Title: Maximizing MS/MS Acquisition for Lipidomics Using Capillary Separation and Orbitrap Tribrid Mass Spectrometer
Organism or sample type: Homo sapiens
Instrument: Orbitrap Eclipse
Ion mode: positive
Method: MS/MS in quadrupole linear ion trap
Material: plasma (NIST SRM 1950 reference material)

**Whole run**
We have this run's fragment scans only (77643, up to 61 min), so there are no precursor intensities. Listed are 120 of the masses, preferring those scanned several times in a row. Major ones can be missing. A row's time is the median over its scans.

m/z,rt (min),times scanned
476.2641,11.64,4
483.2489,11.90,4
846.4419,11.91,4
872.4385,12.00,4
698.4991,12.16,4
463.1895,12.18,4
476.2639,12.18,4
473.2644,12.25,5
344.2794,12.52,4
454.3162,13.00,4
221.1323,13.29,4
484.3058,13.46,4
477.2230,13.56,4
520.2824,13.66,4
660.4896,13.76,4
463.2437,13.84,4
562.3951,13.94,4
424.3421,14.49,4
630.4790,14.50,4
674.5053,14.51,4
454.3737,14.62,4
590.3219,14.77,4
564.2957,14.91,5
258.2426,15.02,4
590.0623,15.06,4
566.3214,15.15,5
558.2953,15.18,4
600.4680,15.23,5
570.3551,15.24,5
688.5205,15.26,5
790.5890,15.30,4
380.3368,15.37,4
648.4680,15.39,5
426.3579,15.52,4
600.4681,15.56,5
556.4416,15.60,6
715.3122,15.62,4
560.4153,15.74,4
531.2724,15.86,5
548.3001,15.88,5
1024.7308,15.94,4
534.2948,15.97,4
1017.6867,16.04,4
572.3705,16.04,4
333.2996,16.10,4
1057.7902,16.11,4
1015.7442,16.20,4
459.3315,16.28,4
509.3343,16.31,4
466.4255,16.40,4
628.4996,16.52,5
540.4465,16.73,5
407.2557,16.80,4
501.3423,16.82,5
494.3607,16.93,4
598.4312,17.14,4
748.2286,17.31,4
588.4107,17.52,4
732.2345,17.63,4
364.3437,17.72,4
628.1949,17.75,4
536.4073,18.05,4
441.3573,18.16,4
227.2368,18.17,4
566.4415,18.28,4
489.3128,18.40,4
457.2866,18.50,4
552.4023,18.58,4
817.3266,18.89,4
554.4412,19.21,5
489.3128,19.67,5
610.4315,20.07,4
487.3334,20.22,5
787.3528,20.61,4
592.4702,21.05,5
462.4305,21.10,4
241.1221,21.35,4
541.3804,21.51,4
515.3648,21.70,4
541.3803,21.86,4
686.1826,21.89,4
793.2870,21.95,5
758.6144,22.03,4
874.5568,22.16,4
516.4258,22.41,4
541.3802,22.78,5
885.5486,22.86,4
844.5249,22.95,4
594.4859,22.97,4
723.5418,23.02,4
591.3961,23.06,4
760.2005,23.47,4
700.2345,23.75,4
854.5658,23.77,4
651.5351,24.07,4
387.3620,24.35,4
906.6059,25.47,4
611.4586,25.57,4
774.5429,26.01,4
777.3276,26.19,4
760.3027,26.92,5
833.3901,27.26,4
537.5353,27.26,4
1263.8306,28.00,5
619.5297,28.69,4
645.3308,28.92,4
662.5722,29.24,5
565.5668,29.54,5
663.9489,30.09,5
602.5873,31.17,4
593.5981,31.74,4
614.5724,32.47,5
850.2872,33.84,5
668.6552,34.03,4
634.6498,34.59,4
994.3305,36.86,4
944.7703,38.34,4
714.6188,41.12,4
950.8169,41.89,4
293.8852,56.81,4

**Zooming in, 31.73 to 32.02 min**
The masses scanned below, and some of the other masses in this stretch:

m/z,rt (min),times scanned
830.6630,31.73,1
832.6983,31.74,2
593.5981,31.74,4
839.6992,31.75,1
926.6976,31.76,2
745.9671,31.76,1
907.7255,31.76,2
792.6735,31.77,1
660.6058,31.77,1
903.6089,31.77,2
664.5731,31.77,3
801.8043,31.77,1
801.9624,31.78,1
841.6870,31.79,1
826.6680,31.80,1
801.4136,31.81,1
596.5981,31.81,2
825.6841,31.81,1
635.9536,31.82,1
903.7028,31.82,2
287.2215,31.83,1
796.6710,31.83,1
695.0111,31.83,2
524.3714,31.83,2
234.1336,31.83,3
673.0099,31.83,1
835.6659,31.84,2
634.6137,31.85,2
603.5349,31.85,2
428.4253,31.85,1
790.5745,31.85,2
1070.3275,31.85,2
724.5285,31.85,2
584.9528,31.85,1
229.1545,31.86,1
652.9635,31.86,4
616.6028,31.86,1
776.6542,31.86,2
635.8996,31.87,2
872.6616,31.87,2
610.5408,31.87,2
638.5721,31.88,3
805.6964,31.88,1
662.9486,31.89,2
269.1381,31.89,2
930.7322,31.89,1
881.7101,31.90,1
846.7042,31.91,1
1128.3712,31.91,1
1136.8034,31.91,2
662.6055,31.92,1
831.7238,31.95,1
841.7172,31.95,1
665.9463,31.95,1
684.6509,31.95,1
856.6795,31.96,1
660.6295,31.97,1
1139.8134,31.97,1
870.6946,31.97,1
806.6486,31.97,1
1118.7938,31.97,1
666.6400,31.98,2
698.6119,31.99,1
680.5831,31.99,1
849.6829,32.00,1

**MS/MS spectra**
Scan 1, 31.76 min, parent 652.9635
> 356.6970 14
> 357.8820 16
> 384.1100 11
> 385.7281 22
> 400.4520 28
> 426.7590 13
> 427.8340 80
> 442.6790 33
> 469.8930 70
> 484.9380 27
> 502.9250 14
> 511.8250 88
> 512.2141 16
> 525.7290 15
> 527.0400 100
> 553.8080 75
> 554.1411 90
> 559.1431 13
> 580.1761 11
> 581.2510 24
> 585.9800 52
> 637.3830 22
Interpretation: Reads as inorganic or metal-containing ion. (p = 0.65)

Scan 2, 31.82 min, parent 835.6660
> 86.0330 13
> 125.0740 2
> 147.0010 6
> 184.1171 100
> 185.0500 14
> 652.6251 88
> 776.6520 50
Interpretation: Ion C47H93N2NaO6P+, likely [M+Na]+ of C47H93N2O6P; structure open. (p = 0.85) Likely class: Sphingolipids. This scan alone may not settle the call.

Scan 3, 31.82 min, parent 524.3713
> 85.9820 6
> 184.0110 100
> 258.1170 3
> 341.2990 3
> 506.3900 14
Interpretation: Best ion formula, uncertain: C26H55NO7P+. This scan alone may not settle the call. Some main peaks are unassigned, so the spectrum may be mixed.

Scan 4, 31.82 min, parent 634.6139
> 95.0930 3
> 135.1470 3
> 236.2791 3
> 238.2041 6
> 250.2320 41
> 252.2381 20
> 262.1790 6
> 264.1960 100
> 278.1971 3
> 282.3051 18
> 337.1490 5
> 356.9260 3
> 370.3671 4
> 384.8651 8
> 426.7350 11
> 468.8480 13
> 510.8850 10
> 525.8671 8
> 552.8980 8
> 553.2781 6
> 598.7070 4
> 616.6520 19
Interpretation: Best ion formula, uncertain: C41H80NO3+. This scan alone may not settle the call. Some main peaks are unassigned, so the spectrum may be mixed.

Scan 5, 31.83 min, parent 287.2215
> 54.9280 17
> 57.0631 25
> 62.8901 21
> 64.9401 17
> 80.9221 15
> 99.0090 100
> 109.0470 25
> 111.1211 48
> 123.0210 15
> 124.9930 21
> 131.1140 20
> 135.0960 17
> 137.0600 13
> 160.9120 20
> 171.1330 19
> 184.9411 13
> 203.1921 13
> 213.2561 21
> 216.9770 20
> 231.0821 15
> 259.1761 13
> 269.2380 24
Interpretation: Best ion formula, uncertain: C16H31O4+. Some main peaks are unassigned, so the spectrum may be mixed.

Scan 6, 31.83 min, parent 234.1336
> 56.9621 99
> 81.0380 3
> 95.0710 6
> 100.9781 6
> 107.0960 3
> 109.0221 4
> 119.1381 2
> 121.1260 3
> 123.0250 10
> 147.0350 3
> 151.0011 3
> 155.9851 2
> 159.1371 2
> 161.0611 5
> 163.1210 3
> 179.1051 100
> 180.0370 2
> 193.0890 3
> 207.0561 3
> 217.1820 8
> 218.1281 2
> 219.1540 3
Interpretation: Best ion formula, uncertain: C10H20NO5+. Some main peaks are unassigned, so the spectrum may be mixed.

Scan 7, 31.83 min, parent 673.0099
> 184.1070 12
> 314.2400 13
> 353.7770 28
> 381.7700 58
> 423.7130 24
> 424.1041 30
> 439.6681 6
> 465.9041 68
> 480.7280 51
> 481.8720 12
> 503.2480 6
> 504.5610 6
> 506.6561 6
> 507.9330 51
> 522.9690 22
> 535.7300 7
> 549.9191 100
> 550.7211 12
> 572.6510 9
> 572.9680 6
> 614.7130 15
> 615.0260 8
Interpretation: Reads as inorganic or metal-containing ion. (p = 0.65)

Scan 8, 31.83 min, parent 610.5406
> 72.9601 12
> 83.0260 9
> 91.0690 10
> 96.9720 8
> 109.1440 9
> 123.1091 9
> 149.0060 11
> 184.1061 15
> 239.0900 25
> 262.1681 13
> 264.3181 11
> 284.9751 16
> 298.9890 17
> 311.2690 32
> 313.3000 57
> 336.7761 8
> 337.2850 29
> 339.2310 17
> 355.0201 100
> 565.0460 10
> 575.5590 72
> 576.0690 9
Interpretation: Best ion formula, uncertain: C37H72NO5+. This scan alone may not settle the call.

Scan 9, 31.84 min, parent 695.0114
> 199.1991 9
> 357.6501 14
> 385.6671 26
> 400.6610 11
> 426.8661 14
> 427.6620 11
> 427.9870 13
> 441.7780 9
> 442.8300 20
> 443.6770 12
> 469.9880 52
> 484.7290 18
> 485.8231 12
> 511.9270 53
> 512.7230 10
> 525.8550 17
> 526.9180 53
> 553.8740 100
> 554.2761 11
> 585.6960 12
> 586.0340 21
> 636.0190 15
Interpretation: Reads as inorganic or metal-containing ion. (p = 0.65)

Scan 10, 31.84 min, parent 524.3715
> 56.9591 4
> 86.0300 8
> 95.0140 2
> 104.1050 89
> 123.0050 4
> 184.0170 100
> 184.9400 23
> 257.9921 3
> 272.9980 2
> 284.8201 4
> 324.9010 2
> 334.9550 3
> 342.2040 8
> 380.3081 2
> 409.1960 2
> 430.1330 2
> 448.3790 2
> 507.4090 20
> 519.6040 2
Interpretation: The ion is C26H55NO7P+. Some main peaks are unassigned, so the spectrum may be mixed.

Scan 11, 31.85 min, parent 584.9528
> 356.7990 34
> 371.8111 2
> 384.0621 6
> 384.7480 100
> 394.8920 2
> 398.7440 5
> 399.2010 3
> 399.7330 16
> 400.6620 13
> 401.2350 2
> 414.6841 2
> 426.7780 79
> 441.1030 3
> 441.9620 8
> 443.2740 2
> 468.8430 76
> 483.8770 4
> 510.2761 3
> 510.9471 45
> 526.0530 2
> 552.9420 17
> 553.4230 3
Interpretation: Reads as inorganic or metal-containing ion. (p = 0.65)

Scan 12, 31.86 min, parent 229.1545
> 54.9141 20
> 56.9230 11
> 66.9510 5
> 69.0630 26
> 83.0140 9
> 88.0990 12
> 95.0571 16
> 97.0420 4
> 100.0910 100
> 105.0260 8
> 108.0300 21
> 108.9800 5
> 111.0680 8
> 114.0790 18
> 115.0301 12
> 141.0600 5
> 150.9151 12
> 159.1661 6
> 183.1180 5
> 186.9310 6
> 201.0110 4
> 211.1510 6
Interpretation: Best ion formula, uncertain: C11H21N2O3+. This scan alone may not settle the call. Some main peaks are unassigned, so the spectrum may be mixed.

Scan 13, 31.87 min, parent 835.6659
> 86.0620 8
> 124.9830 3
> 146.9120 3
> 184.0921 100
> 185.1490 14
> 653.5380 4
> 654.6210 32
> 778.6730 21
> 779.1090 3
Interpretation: The ion is C47H93N2NaO6P+. This scan alone may not settle the call. Some main peaks are unassigned, so the spectrum may be mixed.

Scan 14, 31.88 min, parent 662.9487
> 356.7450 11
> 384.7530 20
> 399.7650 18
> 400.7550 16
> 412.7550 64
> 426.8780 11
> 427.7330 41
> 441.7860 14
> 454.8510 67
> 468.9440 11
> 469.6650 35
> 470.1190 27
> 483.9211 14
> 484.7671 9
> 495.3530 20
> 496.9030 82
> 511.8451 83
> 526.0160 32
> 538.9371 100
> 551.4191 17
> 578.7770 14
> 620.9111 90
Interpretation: Reads as inorganic or metal-containing ion. (p = 0.65)

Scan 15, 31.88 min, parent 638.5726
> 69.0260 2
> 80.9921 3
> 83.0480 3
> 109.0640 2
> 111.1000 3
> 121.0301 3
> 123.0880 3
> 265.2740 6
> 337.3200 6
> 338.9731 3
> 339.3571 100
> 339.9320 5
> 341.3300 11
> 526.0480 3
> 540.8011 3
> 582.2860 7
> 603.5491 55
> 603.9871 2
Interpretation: The ion is C39H76NO5+. This scan alone may not settle the call. Some main peaks are unassigned, so the spectrum may be mixed.

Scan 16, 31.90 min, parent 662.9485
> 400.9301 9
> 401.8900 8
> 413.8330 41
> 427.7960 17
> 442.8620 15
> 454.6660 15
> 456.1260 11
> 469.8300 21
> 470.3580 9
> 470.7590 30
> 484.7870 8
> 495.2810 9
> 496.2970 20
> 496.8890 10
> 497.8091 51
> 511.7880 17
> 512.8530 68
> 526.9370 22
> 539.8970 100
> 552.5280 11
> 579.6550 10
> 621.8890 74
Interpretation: Reads as inorganic or metal-containing ion. (p = 0.65)

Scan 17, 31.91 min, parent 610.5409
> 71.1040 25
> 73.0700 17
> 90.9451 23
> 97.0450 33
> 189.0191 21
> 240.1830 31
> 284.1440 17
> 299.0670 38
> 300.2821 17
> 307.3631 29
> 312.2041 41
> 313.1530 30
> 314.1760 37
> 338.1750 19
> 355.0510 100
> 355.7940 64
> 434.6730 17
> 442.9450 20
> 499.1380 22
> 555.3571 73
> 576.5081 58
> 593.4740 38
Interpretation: Best ion formula, uncertain: C37H72NO5+. This scan alone may not settle the call. Some main peaks are unassigned, so the spectrum may be mixed.

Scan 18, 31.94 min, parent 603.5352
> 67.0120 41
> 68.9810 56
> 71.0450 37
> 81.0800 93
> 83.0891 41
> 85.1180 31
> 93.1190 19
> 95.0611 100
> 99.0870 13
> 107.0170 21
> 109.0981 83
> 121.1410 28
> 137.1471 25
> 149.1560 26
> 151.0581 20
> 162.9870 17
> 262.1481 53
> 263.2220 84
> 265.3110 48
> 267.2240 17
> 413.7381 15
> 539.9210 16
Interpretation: Best ion formula, uncertain: C39H71O4+.

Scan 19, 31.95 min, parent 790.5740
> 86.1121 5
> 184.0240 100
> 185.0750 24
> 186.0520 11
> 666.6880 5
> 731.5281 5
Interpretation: Best ion formula, uncertain: C46H81NO7P+.

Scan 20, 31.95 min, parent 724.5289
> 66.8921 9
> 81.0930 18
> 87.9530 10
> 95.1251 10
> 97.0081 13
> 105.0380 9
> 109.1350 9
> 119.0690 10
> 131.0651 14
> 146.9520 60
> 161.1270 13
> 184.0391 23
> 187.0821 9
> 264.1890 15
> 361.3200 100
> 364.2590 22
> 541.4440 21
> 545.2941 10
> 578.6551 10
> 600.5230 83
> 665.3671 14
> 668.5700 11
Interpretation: Best ion formula, uncertain: C41H75NO7P+.

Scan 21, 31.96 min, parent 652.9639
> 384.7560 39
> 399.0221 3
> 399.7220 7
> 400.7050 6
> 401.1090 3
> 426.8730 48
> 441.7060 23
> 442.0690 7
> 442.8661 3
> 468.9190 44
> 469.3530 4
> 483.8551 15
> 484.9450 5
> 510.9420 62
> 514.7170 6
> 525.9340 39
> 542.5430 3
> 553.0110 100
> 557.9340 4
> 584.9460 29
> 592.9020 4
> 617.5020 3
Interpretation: Reads as inorganic or metal-containing ion. (p = 0.65)

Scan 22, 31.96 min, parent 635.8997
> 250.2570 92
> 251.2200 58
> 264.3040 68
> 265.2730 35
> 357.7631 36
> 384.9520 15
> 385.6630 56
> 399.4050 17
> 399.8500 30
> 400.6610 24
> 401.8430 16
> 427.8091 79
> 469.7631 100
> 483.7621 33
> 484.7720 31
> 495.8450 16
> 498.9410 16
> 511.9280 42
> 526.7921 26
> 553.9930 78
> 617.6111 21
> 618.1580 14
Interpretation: Reads as inorganic or metal-containing ion. (p = 0.65)

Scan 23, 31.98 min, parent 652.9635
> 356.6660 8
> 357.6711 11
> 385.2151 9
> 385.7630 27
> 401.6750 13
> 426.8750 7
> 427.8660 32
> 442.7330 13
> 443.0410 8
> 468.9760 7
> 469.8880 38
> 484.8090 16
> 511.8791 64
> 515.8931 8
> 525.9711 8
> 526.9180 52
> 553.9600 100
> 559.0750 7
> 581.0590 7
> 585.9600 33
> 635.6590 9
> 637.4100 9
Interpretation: Reads as inorganic or metal-containing ion. (p = 0.65)

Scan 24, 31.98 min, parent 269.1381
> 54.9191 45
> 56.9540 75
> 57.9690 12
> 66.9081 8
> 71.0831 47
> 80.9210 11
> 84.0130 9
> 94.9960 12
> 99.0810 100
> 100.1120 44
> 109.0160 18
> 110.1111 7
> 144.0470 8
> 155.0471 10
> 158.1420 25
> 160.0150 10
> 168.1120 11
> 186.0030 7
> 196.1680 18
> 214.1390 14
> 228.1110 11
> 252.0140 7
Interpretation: No confident formula. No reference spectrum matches.

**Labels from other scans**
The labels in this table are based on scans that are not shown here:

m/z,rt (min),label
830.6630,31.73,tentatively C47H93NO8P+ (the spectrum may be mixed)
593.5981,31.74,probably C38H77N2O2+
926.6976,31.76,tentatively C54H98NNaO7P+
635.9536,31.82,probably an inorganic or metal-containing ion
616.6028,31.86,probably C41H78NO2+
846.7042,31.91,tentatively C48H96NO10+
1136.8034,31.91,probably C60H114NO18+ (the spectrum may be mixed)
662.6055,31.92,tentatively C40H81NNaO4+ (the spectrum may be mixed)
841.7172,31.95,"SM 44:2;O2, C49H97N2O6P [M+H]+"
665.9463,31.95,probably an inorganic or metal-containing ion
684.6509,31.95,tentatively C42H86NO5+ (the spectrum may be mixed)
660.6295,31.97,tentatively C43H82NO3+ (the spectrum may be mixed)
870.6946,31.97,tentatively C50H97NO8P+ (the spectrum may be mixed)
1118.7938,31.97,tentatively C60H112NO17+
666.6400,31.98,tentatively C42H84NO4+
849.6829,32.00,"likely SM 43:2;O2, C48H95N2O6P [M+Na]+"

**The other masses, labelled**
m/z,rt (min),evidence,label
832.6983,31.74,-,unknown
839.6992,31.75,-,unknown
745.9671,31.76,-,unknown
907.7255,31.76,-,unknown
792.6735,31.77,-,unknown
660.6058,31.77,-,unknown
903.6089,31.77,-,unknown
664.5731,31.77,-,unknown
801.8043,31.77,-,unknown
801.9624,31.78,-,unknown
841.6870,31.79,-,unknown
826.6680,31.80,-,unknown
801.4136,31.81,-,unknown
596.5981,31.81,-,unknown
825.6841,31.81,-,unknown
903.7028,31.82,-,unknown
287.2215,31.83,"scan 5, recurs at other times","tentatively C16H31O4+ (the spectrum may be mixed) (perhaps background, or a peak's tail)"
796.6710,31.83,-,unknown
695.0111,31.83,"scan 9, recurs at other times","probably an inorganic or metal-containing ion (perhaps background, or a peak's tail)"
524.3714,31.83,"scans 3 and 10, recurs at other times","tentatively C26H55NO7P+ (the spectrum may be mixed) (perhaps background, or a peak's tail)"
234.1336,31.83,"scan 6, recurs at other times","tentatively C10H20NO5+ (the spectrum may be mixed) (perhaps background, or a peak's tail)"
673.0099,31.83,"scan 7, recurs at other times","probably an inorganic or metal-containing ion (perhaps background, or a peak's tail)"
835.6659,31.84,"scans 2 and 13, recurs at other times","probably C47H93N2O6P [M+Na]+ (perhaps background, or a peak's tail)"
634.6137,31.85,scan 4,tentatively C41H80NO3+ (the spectrum may be mixed)
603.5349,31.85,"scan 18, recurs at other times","tentatively C39H71O4+ (perhaps background, or a peak's tail)"
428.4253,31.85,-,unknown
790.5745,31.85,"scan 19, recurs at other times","tentatively C46H81NO7P+ (perhaps background, or a peak's tail)"
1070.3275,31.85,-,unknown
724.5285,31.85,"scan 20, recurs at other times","tentatively C41H75NO7P+ (perhaps background, or a peak's tail)"
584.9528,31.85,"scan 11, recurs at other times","probably an inorganic or metal-containing ion (perhaps background, or a peak's tail)"
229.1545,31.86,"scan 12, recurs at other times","tentatively C11H21N2O3+ (the spectrum may be mixed) (perhaps background, or a peak's tail)"
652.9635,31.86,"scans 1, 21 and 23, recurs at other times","probably an inorganic or metal-containing ion (perhaps background, or a peak's tail)"
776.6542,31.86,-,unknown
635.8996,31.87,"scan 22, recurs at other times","probably an inorganic or metal-containing ion (perhaps background, or a peak's tail)"
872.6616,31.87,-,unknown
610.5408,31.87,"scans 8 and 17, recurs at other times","tentatively C37H72NO5+ (perhaps background, or a peak's tail)"
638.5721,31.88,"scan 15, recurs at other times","probably C39H76NO5+ (the spectrum may be mixed) (perhaps background, or a peak's tail)"
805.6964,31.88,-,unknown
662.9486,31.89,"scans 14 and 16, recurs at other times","probably an inorganic or metal-containing ion (perhaps background, or a peak's tail)"
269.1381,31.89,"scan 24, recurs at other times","unknown (perhaps background, or a peak's tail)"
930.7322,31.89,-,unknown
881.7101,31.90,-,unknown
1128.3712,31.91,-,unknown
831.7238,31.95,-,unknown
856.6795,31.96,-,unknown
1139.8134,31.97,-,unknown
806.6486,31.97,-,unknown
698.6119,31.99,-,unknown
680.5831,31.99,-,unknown